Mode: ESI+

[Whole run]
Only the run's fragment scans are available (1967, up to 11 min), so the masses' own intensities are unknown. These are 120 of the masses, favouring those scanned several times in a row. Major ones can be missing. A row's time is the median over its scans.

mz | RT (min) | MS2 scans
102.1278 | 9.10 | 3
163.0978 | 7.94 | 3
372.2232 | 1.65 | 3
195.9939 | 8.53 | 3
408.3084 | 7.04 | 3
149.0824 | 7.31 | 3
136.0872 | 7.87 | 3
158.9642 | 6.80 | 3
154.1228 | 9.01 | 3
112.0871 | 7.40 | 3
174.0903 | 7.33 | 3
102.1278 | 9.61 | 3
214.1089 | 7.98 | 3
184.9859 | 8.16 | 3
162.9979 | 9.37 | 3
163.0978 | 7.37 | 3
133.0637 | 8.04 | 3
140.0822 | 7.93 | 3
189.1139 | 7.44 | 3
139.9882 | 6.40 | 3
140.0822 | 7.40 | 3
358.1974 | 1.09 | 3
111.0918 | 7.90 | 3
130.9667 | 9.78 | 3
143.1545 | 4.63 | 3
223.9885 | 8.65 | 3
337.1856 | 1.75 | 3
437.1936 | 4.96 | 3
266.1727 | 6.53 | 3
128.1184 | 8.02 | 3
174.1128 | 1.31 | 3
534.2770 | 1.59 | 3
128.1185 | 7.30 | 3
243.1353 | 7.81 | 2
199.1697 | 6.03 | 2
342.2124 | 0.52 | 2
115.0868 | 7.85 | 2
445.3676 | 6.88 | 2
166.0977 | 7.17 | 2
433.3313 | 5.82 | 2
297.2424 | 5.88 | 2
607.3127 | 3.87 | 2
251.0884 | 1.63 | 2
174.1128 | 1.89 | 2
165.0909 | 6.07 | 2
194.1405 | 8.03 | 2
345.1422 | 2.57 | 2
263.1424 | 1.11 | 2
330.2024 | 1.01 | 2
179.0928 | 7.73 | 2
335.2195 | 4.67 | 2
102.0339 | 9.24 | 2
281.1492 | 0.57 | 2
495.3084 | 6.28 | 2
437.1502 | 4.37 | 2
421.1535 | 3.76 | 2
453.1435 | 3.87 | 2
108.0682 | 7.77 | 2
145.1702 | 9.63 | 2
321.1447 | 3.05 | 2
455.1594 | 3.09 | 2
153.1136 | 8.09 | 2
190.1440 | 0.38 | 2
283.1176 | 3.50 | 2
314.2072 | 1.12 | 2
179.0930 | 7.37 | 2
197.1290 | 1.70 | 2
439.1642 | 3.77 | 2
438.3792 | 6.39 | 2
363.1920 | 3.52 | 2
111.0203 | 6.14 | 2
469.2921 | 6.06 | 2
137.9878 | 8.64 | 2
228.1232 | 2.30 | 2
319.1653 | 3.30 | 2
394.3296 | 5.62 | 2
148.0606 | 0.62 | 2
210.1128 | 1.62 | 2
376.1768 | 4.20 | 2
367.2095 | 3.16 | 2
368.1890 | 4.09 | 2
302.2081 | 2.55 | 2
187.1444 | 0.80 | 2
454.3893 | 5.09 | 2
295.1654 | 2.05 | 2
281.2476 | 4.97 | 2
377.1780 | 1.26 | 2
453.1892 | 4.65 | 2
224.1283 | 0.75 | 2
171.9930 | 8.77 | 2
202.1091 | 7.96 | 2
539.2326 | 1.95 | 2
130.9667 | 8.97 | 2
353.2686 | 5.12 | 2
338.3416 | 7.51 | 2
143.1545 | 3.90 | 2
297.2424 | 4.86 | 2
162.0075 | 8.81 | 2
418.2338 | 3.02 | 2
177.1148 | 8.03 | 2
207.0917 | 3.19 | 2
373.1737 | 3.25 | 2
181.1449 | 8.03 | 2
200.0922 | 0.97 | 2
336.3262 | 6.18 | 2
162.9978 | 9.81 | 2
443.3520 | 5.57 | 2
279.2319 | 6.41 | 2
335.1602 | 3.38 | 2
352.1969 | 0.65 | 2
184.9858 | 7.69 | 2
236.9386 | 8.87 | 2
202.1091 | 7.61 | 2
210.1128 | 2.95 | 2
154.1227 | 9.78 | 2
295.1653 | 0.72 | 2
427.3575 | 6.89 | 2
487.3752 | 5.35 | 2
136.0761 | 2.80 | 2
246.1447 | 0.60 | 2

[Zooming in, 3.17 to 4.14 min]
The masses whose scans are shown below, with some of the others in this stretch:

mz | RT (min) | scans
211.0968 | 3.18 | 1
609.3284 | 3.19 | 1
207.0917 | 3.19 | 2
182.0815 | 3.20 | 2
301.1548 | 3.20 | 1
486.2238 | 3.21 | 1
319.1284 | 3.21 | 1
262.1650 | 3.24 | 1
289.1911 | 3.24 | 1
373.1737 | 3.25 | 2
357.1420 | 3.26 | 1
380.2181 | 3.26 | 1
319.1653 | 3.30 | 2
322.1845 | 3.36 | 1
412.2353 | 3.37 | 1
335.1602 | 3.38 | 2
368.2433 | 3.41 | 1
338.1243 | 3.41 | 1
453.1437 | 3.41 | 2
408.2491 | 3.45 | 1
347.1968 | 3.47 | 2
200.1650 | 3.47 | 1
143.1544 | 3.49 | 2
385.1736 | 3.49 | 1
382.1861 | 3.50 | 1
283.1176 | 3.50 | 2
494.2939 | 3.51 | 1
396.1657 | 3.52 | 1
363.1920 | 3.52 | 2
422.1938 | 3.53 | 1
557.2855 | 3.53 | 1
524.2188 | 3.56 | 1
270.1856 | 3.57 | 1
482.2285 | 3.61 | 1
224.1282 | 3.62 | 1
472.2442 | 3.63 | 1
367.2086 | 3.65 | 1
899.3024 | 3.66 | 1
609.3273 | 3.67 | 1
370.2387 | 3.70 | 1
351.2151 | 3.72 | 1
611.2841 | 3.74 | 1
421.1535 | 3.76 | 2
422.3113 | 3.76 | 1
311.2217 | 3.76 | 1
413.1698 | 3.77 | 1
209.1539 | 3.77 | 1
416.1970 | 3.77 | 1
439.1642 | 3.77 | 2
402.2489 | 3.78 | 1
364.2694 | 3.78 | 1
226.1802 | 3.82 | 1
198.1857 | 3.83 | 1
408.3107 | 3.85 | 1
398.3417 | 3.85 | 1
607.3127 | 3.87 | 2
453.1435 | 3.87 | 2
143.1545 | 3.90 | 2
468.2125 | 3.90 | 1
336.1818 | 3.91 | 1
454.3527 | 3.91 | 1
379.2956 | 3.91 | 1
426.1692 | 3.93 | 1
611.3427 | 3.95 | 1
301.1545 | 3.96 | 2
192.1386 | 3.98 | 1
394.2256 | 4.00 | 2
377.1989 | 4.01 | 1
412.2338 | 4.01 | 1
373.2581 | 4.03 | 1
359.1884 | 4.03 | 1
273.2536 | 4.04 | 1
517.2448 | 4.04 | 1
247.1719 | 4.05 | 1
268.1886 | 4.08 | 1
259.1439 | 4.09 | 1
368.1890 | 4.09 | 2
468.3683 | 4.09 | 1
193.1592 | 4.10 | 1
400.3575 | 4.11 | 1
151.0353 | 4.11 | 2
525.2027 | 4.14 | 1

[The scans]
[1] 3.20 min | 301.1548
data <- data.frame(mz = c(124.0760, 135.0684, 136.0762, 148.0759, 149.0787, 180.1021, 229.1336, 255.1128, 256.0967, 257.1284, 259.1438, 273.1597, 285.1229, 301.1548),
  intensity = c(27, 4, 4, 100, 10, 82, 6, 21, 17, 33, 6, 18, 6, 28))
Ion formula C17H21N2O3+; adduct and structure open. Estimated probability 1.00.
Annotated peaks: 301.1548 = precursor; 285.1229 = C16H17N2O3+; 273.1597 = C16H21N2O2+; 259.1438 = C15H19N2O2+; 257.1284 = C15H17N2O2+; 256.0967 = C15H14NO3+; 255.1128 = C15H15N2O2+; 229.1336 = C14H17N2O+; 180.1021 = C10H14NO2+; 148.0759 = C9H10NO+; 136.0762 = C8H10NO+; 124.0760 = C7H10NO+

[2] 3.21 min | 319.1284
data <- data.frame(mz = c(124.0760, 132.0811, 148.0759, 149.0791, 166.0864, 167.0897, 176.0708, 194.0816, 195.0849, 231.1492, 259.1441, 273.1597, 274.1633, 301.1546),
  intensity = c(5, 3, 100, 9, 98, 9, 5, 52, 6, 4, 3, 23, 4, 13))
Tentative composition C16H19N2O5+. Estimated probability 0.59.
Annotated peaks: 231.1492 = C14H19N2O+; 194.0816 = C10H12NO3+; 176.0708 = C10H10NO2+; 166.0864 = C9H12NO2+; 148.0759 = C9H10NO+; 124.0760 = C7H10NO+

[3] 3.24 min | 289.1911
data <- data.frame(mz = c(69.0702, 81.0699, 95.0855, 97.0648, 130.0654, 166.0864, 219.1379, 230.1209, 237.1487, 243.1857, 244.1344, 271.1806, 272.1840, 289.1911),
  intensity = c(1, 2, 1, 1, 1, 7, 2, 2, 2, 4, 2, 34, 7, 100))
Ion formula C17H25N2O2+; adduct and structure open. Estimated probability 0.96.
Annotated peaks: 289.1911 = precursor; 271.1806 = C17H23N2O+; 244.1344 = C15H18NO2+; 243.1857 = C16H23N2+; 219.1379 = C14H19O2+; 166.0864 = C9H12NO2+; 130.0654 = C9H8N+; 81.0699 = C6H9+; 69.0702 = C5H9+

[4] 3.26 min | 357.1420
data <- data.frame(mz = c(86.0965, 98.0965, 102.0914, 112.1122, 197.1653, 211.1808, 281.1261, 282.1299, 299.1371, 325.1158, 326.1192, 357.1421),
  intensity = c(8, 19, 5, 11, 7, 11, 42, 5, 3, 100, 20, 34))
Ion formula C17H22N2NaO5+; adduct and structure open. Another ion of the same compound would help confirm this. Estimated probability 0.97.
Annotated peaks: 357.1421 = precursor; 325.1158 = C16H18N2NaO4+; 281.1261 = C15H18N2NaO2+; 112.1122 = C7H14N+; 102.0914 = C5H12NO+; 98.0965 = C6H12N+; 86.0965 = C5H12N+

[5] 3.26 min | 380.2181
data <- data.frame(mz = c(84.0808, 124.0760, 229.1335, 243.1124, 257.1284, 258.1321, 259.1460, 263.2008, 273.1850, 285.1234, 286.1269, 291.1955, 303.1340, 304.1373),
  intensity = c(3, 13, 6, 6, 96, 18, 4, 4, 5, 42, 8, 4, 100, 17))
Tentative composition C19H30N3O5+. Estimated probability 0.82.
Annotated peaks: 303.1340 = C16H19N2O4+; 291.1955 = C18H27O3+; 285.1234 = C16H17N2O3+; 273.1850 = C18H25O2+; 229.1335 = C14H17N2O+; 124.0760 = C7H10NO+

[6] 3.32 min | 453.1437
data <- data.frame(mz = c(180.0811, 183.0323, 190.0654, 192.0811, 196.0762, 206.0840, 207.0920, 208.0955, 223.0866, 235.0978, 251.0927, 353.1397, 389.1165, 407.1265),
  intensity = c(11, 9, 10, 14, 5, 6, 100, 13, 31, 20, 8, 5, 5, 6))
Ion C22H22ClN6O3+, likely [M+H]+ of C22H21ClN6O3; structure open. Estimated probability 0.93.
Annotated peaks: 353.1397 = C22H17N4O+; 251.0927 = C14H11N4O+; 235.0978 = C14H11N4+; 223.0866 = C14H11N2O+; 207.0920 = C14H11N2+; 196.0762 = C13H10NO+; 192.0811 = C14H10N+; 190.0654 = C14H8N+; 183.0323 = C8H8ClN2O+; 180.0811 = C13H10N+

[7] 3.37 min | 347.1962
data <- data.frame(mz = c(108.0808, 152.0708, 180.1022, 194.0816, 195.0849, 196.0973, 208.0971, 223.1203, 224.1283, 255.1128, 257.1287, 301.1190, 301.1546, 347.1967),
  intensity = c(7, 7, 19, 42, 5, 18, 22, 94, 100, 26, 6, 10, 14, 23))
Ranked ion formulas (unconfirmed): C19H27N2O4+ 0.37. Mass differences fit C2H6O to 301.1546. Low-mass fragments fit 152.0708 C8H10NO2+, 108.0808 C7H10N+.

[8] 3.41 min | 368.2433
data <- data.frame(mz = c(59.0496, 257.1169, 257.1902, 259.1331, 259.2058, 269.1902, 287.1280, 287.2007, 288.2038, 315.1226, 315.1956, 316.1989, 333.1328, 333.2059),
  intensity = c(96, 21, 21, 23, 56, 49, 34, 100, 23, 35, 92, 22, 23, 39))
Ion C20H34NO5+, likely [M+NH4]+ of C20H30O5; structure open. Estimated probability 0.98.
Annotated peaks: 333.2059 = C20H29O4+; 315.1956 = C20H27O3+; 287.2007 = C19H27O2+; 269.1902 = C19H25O+; 259.2058 = C18H27O+; 257.1902 = C18H25O+; 59.0496 = C3H7O+

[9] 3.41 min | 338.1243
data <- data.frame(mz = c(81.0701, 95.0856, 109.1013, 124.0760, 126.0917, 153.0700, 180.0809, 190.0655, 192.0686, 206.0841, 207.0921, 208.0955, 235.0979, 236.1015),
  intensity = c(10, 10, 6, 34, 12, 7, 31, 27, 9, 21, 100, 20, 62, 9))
Low-mass fragments fit 126.0917 C7H12NO+, 124.0760 C7H10NO+, 109.1013 C8H13+, 95.0856 C7H11+, 81.0701 C6H9+.

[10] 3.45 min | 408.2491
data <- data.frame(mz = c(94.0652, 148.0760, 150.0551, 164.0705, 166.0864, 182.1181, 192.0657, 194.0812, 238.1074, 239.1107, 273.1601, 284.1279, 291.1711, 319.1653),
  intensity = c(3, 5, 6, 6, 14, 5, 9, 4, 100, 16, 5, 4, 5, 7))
Ranked ion formulas (unconfirmed): C21H34N3O5+ 0.46. Low-mass fragments fit 166.0864 C9H12NO2+.

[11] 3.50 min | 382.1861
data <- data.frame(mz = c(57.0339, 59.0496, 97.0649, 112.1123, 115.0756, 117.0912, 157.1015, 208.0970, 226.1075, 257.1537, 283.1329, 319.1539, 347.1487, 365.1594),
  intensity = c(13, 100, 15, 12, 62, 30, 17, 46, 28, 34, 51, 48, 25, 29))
Ion formula C19H28NO7+; adduct and structure open. Estimated probability 1.00.
Annotated peaks: 365.1594 = C19H25O7+; 347.1487 = C19H23O6+; 319.1539 = C18H23O5+; 283.1329 = C18H19O3+; 257.1537 = C17H21O2+; 226.1075 = C11H16NO4+; 208.0970 = C11H14NO3+; 157.1015 = C12H13+; 117.0912 = C6H13O2+; 115.0756 = C6H11O2+; 97.0649 = C6H9O+; 59.0496 = C3H7O+; 57.0339 = C3H5O+

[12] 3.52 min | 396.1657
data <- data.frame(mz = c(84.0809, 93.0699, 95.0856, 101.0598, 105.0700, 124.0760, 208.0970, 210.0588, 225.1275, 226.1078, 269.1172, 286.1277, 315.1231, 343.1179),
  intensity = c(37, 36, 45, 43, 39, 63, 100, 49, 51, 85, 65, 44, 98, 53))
Tentative composition C19H26NO8+. Estimated probability 0.55.
Annotated peaks: 343.1179 = C19H19O6+; 315.1231 = C18H19O5+; 269.1172 = C17H17O3+; 226.1078 = C11H16NO4+; 225.1275 = C16H17O+; 208.0970 = C11H14NO3+; 105.0700 = C8H9+; 101.0598 = C5H9O2+; 95.0856 = C7H11+; 93.0699 = C7H9+

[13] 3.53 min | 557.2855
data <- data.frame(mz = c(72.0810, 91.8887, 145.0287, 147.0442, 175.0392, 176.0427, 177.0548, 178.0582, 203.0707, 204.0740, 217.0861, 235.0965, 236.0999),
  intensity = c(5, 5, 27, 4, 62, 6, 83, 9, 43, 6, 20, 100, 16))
Ion formula C30H41N2O8+; adduct and structure open. Estimated probability 0.91. Likely class: Cinnamic acids and derivatives.
Annotated peaks: 235.0965 = C13H15O4+; 217.0861 = C13H13O3+; 203.0707 = C12H11O3+; 177.0548 = C10H9O3+; 175.0392 = C10H7O3+; 145.0287 = C9H5O2+; 72.0810 = C4H10N+

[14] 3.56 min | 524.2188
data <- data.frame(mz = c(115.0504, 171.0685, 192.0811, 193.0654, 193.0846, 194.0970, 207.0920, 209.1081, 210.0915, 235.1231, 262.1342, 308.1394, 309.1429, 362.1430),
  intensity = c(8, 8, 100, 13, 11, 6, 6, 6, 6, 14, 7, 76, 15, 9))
Low-mass fragments fit 115.0504 C4H7N2O2+.

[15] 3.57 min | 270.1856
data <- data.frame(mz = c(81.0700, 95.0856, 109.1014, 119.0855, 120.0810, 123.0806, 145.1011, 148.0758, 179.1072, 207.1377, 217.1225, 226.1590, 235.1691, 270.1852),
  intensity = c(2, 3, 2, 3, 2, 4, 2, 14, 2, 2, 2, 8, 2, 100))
Ion C18H24NO+, likely [M+H]+ of C18H23NO; structure open. Estimated probability 0.72.
Annotated peaks: 270.1852 = precursor; 226.1590 = C16H20N+; 148.0758 = C9H10NO+; 145.1011 = C11H13+; 123.0806 = C8H11O+; 120.0810 = C8H10N+; 119.0855 = C9H11+; 109.1014 = C8H13+; 95.0856 = C7H11+; 81.0700 = C6H9+

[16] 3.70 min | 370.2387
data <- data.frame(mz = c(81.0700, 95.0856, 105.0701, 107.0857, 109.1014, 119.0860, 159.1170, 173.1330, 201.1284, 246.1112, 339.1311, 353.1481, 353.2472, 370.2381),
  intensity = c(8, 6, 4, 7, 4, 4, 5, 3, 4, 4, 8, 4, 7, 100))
Low-mass fragments fit 173.1330 C13H17+, 159.1170 C12H15+, 119.0860 C9H11+, 109.1014 C8H13+, 107.0857 C8H11+, 105.0701 C8H9+, 95.0856 C7H11+, 81.0700 C6H9+.

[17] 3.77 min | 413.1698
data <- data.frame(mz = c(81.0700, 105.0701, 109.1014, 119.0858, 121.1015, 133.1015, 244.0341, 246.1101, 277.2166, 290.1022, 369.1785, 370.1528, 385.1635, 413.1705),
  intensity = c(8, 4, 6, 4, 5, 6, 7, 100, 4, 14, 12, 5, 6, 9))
Tentative composition C21H22N6NaO2+. Another ion of the same compound would help confirm this.

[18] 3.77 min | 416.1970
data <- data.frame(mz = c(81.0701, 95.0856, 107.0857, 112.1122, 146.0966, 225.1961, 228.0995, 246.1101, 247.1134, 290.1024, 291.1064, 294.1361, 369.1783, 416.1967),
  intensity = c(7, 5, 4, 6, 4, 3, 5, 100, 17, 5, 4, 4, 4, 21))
Low-mass fragments fit 112.1122 C7H14N+, 81.0701 C6H9+.

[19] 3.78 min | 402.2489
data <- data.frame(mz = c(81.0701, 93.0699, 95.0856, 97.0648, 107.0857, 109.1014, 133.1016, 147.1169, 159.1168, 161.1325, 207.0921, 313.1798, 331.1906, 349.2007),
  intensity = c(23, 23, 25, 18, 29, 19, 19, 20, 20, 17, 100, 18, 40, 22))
Low-mass fragments fit 161.1325 C12H17+, 159.1168 C12H15+, 147.1169 C11H15+, 133.1016 C10H13+, 109.1014 C8H13+, 107.0857 C8H11+, 97.0648 C6H9O+, 95.0856 C7H11+, 93.0699 C7H9+, 81.0701 C6H9+.

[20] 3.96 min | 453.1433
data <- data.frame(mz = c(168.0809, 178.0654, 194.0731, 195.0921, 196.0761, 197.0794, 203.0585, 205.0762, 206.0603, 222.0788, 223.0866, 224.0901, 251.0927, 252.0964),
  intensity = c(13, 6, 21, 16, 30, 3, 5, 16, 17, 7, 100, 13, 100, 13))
Ion C22H22ClN6O3+, likely [M+H]+ of C22H21ClN6O3; structure open. Estimated probability 0.94. Likely class: Benzene and substituted derivatives.
Annotated peaks: 251.0927 = C14H11N4O+; 223.0866 = C14H11N2O+; 222.0788 = C11H13ClN3+; 206.0603 = C14H8NO+; 205.0762 = C14H9N2+; 203.0585 = C8H12ClN2O2+; 196.0761 = C13H10NO+; 195.0921 = C13H11N2+; 194.0731 = C11H13ClN+; 178.0654 = C13H8N+; 168.0809 = C12H10N+
Candidates for C22H21ClN6O3 [M+H]+, with the chance of each: CCCCc1nc(Cl)c(C(=O)O)n1Cc1ccc(-c2ccccc2-c2nn[nH]n2)c(O)c1 (in silico) (9%); CCCCc1nc(Cl)c(C(=O)O)n1Cc1ccc(-c2ccc(O)cc2-c2nn[nH]n2)cc1 (8%); CCCCc1nc(Cl)c(C(=O)O)n1Cc1ccc(-c2cc(O)ccc2-c2nn[nH]n2)cc1 (in silico) (4%); other (79%)

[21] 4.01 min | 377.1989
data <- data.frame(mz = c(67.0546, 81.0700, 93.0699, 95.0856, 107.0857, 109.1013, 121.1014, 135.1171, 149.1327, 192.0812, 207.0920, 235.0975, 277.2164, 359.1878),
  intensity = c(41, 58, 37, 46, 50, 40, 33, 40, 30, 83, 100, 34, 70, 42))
Tentative composition C18H33O6S+. Another ion of the same compound would help confirm this. Estimated probability 0.87.
Annotated peaks: 277.2164 = C18H29O2+; 149.1327 = C11H17+; 135.1171 = C10H15+; 121.1014 = C9H13+; 109.1013 = C8H13+; 107.0857 = C8H11+; 95.0856 = C7H11+; 93.0699 = C7H9+; 81.0700 = C6H9+; 67.0546 = C5H7+

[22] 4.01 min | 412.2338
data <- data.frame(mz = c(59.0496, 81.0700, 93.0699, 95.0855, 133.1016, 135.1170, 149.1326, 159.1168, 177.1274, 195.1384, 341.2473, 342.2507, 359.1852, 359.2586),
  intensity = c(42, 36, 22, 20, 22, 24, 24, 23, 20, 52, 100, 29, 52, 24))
Low-mass fragments fit 159.1168 C12H15+, 149.1326 C11H17+, 135.1170 C10H15+, 133.1016 C10H13+, 95.0855 C7H11+, 93.0699 C7H9+, 81.0700 C6H9+, 59.0496 C3H7O+.

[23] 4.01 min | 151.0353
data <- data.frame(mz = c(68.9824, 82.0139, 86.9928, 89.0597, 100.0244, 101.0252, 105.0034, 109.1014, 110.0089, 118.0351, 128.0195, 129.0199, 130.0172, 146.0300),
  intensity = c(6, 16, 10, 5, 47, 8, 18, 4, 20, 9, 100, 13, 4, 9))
Likely magnesium adduct ion: MgC5H7N2O2+. Estimated probability 0.79.

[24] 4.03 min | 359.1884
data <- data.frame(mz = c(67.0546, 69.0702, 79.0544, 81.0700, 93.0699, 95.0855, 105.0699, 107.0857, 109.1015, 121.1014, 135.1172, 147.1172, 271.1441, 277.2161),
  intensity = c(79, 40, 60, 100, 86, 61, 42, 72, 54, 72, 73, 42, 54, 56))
Ranked ion formulas (unconfirmed): C21H28ClN2O+ 0.17. Low-mass fragments fit 147.1172 C11H15+, 135.1172 C10H15+, 121.1014 C9H13+, 109.1015 C8H13+, 107.0857 C8H11+, 105.0699 C8H9+, 95.0855 C7H11+, 93.0699 C7H9+, 81.0700 C6H9+, 79.0544 C6H7+, 69.0702 C5H9+, 67.0546 C5H7+.

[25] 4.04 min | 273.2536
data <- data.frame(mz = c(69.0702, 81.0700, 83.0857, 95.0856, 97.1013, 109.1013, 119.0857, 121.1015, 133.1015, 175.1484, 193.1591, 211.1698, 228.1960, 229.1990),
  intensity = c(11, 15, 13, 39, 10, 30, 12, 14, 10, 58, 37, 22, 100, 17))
Ranked ion formulas (unconfirmed): C15H33N2O2+ 0.16. Mass differences fit C2H7N to 228.1960. Low-mass fragments fit 109.1013 C8H13+, 97.1013 C7H13+, 95.0856 C7H11+, 83.0857 C6H11+, 81.0700 C6H9+, 69.0702 C5H9+.

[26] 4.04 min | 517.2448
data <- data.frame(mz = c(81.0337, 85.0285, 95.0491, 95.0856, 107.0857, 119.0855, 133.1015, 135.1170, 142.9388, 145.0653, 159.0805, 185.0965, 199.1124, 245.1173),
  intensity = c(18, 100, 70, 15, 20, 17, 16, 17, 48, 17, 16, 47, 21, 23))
Ion C28H37O9+, likely [M+H]+ of C28H36O9; structure open. This scan alone may not settle the call. Estimated probability 0.73.
Annotated peaks: 245.1173 = C15H17O3+; 199.1124 = C14H15O+; 185.0965 = C13H13O+; 159.0805 = C11H11O+; 145.0653 = C10H9O+; 135.1170 = C10H15+; 133.1015 = C10H13+; 119.0855 = C9H11+; 107.0857 = C8H11+; 95.0856 = C7H11+; 95.0491 = C6H7O+; 85.0285 = C4H5O2+; 81.0337 = C5H5O+

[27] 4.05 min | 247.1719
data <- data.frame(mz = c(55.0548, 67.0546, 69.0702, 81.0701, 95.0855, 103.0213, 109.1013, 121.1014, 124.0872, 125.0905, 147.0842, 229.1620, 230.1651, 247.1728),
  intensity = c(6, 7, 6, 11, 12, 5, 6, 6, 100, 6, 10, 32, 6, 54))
Possibly a dimer of the ion at 124.0872. Mass differences fit H2O to 229.1620. Low-mass fragments fit 69.0702 C5H9+, 55.0548 C4H7+.

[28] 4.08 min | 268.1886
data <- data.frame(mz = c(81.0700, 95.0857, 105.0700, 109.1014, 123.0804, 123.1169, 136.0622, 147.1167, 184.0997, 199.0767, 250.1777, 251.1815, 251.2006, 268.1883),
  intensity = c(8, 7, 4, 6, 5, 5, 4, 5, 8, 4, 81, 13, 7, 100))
Ranked ion formulas (unconfirmed): C13H27NNaO3+ 0.16. Mass differences fit H2O to 250.1777. Low-mass fragments fit 147.1167 C11H15+, 136.0622 C5H6N5+.

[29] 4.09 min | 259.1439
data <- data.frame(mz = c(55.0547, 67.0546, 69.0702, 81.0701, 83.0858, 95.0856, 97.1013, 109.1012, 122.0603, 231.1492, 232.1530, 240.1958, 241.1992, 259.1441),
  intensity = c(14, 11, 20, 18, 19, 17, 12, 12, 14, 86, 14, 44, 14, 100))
Tentative composition C15H19N2O2+. Estimated probability 0.57.
Annotated peaks: 259.1441 = precursor; 231.1492 = C14H19N2O+; 122.0603 = C7H8NO+; 109.1012 = C8H13+; 97.1013 = C7H13+; 95.0856 = C7H11+; 83.0858 = C6H11+; 81.0701 = C6H9+; 69.0702 = C5H9+; 67.0546 = C5H7+; 55.0547 = C4H7+

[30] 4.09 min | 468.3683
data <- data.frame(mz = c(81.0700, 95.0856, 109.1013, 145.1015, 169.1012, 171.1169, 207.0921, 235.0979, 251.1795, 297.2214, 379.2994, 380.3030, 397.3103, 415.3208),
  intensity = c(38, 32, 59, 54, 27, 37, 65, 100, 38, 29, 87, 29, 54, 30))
Ion C27H50NO5+, likely [M+NH4]+ of C27H46O5; structure open. Estimated probability 0.91. Likely class: Steroids and steroid derivatives.
Annotated peaks: 415.3208 = C27H43O3+; 397.3103 = C27H41O2+; 379.2994 = C27H39O+; 251.1795 = C19H23+; 171.1169 = C13H15+; 169.1012 = C13H13+; 145.1015 = C11H13+; 109.1013 = C8H13+; 95.0856 = C7H11+; 81.0700 = C6H9+

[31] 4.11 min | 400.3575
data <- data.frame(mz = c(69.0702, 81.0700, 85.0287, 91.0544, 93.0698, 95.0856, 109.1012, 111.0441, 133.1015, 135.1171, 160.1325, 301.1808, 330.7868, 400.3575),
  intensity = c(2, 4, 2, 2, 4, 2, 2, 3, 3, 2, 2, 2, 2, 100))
Tentative composition C27H46NO+. Estimated probability 0.87.
Annotated peaks: 400.3575 = precursor; 135.1171 = C10H15+; 133.1015 = C10H13+; 109.1012 = C8H13+; 95.0856 = C7H11+; 93.0698 = C7H9+; 91.0544 = C7H7+; 81.0700 = C6H9+; 69.0702 = C5H9+
Candidates for C27H45NO [M+H]+, with the chance of each: CC(C)CCCC(C)C1CCC2C3C(C)CC4NC(=O)C=CC4(C)C3CCC12C (14%); CC(C)CCCC(C)C1CCC2C3C(C)C=C4NC(=O)CCC4(C)C3CCC12C (10%); CC(C)CCCC(C)C1CCC2C3CCC4CCC5CC4(C=NO5)C3CCC12C (9%); CC(C)CCCC(C)C1CCC2C3CCC4CNC(=O)C=CC4(C)C3CCC12C (5%); other (62%)

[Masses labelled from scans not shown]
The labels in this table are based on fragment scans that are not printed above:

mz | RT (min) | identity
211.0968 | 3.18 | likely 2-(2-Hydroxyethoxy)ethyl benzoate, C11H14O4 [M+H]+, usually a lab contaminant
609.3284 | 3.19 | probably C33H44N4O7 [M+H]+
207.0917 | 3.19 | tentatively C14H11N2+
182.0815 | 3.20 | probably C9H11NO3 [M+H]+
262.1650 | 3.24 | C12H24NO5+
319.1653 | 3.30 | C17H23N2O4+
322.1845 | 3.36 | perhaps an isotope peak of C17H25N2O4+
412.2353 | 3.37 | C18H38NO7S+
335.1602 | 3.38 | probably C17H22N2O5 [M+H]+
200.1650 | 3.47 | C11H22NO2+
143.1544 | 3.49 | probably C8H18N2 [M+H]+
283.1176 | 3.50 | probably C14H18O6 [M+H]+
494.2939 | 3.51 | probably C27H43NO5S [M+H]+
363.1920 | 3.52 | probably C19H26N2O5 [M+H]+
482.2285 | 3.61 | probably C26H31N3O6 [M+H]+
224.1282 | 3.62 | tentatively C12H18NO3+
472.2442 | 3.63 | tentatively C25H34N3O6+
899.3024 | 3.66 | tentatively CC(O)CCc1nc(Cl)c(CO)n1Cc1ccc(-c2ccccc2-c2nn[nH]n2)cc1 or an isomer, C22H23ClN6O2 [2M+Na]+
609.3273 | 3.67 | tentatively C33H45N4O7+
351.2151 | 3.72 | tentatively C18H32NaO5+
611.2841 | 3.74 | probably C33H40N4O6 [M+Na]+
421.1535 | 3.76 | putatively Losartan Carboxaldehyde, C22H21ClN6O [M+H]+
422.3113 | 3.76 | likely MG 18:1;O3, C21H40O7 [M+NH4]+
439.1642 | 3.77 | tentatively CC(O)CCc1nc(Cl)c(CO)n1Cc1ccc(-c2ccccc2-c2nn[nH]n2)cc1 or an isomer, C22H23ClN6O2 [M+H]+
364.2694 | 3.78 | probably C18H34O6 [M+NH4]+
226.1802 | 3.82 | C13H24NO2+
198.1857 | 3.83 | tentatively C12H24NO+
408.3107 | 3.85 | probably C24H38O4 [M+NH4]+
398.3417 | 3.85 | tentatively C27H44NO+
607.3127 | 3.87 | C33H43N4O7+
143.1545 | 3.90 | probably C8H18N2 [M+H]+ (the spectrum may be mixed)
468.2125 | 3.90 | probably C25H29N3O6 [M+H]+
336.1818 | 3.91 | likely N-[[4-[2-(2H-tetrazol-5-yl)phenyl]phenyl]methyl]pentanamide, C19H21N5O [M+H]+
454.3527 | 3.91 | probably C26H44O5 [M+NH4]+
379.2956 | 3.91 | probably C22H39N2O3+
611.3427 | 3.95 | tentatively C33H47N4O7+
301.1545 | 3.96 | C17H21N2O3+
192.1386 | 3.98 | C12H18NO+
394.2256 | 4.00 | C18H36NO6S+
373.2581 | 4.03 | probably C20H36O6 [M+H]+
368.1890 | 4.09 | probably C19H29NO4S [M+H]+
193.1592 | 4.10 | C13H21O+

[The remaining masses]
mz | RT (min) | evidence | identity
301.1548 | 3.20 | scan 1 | C17H21N2O3+
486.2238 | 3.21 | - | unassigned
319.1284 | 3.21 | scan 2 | tentatively C16H19N2O5+
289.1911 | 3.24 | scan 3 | C17H25N2O2+
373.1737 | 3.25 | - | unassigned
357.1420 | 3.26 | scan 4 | probably C17H22N2NaO5+
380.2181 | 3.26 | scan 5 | tentatively C19H30N3O5+
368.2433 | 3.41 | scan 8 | probably C20H30O5 [M+NH4]+
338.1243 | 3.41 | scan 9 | unassigned
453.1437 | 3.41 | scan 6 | probably C22H21ClN6O3 [M+H]+
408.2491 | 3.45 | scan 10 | unassigned
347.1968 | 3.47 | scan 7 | unassigned
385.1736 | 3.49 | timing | probably [M+Na]+ of the molecule that gives 363.1920 (C19H26N2O5)
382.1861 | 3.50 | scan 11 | C19H28NO7+
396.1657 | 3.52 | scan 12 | tentatively C19H26NO8+
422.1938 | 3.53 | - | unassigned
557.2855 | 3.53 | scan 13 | C30H41N2O8+
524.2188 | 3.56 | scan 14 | unassigned
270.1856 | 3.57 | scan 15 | probably C18H23NO [M+H]+
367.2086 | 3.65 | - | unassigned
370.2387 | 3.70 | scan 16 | unassigned
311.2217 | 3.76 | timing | probably [M+H-2H2O]+ of the molecule that gives 364.2694 (C18H34O6)
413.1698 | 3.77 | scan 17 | tentatively C21H22N6NaO2+
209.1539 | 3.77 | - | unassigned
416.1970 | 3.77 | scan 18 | unassigned
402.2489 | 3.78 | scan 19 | unassigned
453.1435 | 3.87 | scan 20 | probably C22H21ClN6O3 [M+H]+
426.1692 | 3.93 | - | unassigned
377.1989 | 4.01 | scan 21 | tentatively C18H33O6S+
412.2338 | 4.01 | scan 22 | unassigned
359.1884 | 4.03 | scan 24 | unassigned
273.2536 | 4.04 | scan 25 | unassigned
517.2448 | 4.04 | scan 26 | probably C28H36O9 [M+H]+
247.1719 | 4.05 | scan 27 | unassigned
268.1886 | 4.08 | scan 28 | unassigned
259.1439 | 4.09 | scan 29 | tentatively C15H19N2O2+
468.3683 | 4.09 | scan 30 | probably C27H46O5 [M+NH4]+
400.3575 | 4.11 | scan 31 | tentatively C27H46NO+
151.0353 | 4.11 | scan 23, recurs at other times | probably a magnesium adduct ion (perhaps background, or a peak's tail)
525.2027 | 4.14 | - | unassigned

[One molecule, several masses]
- At 3.52 min, 2 masses probably come from one molecule, C19H26N2O5: 363.1920 [M+H]+ and 385.1736 [M+Na]+.
- At 3.78 min, 2 masses probably come from one molecule, C18H34O6: 364.2694 [M+NH4]+ and 311.2217 [M+H-2H2O]+.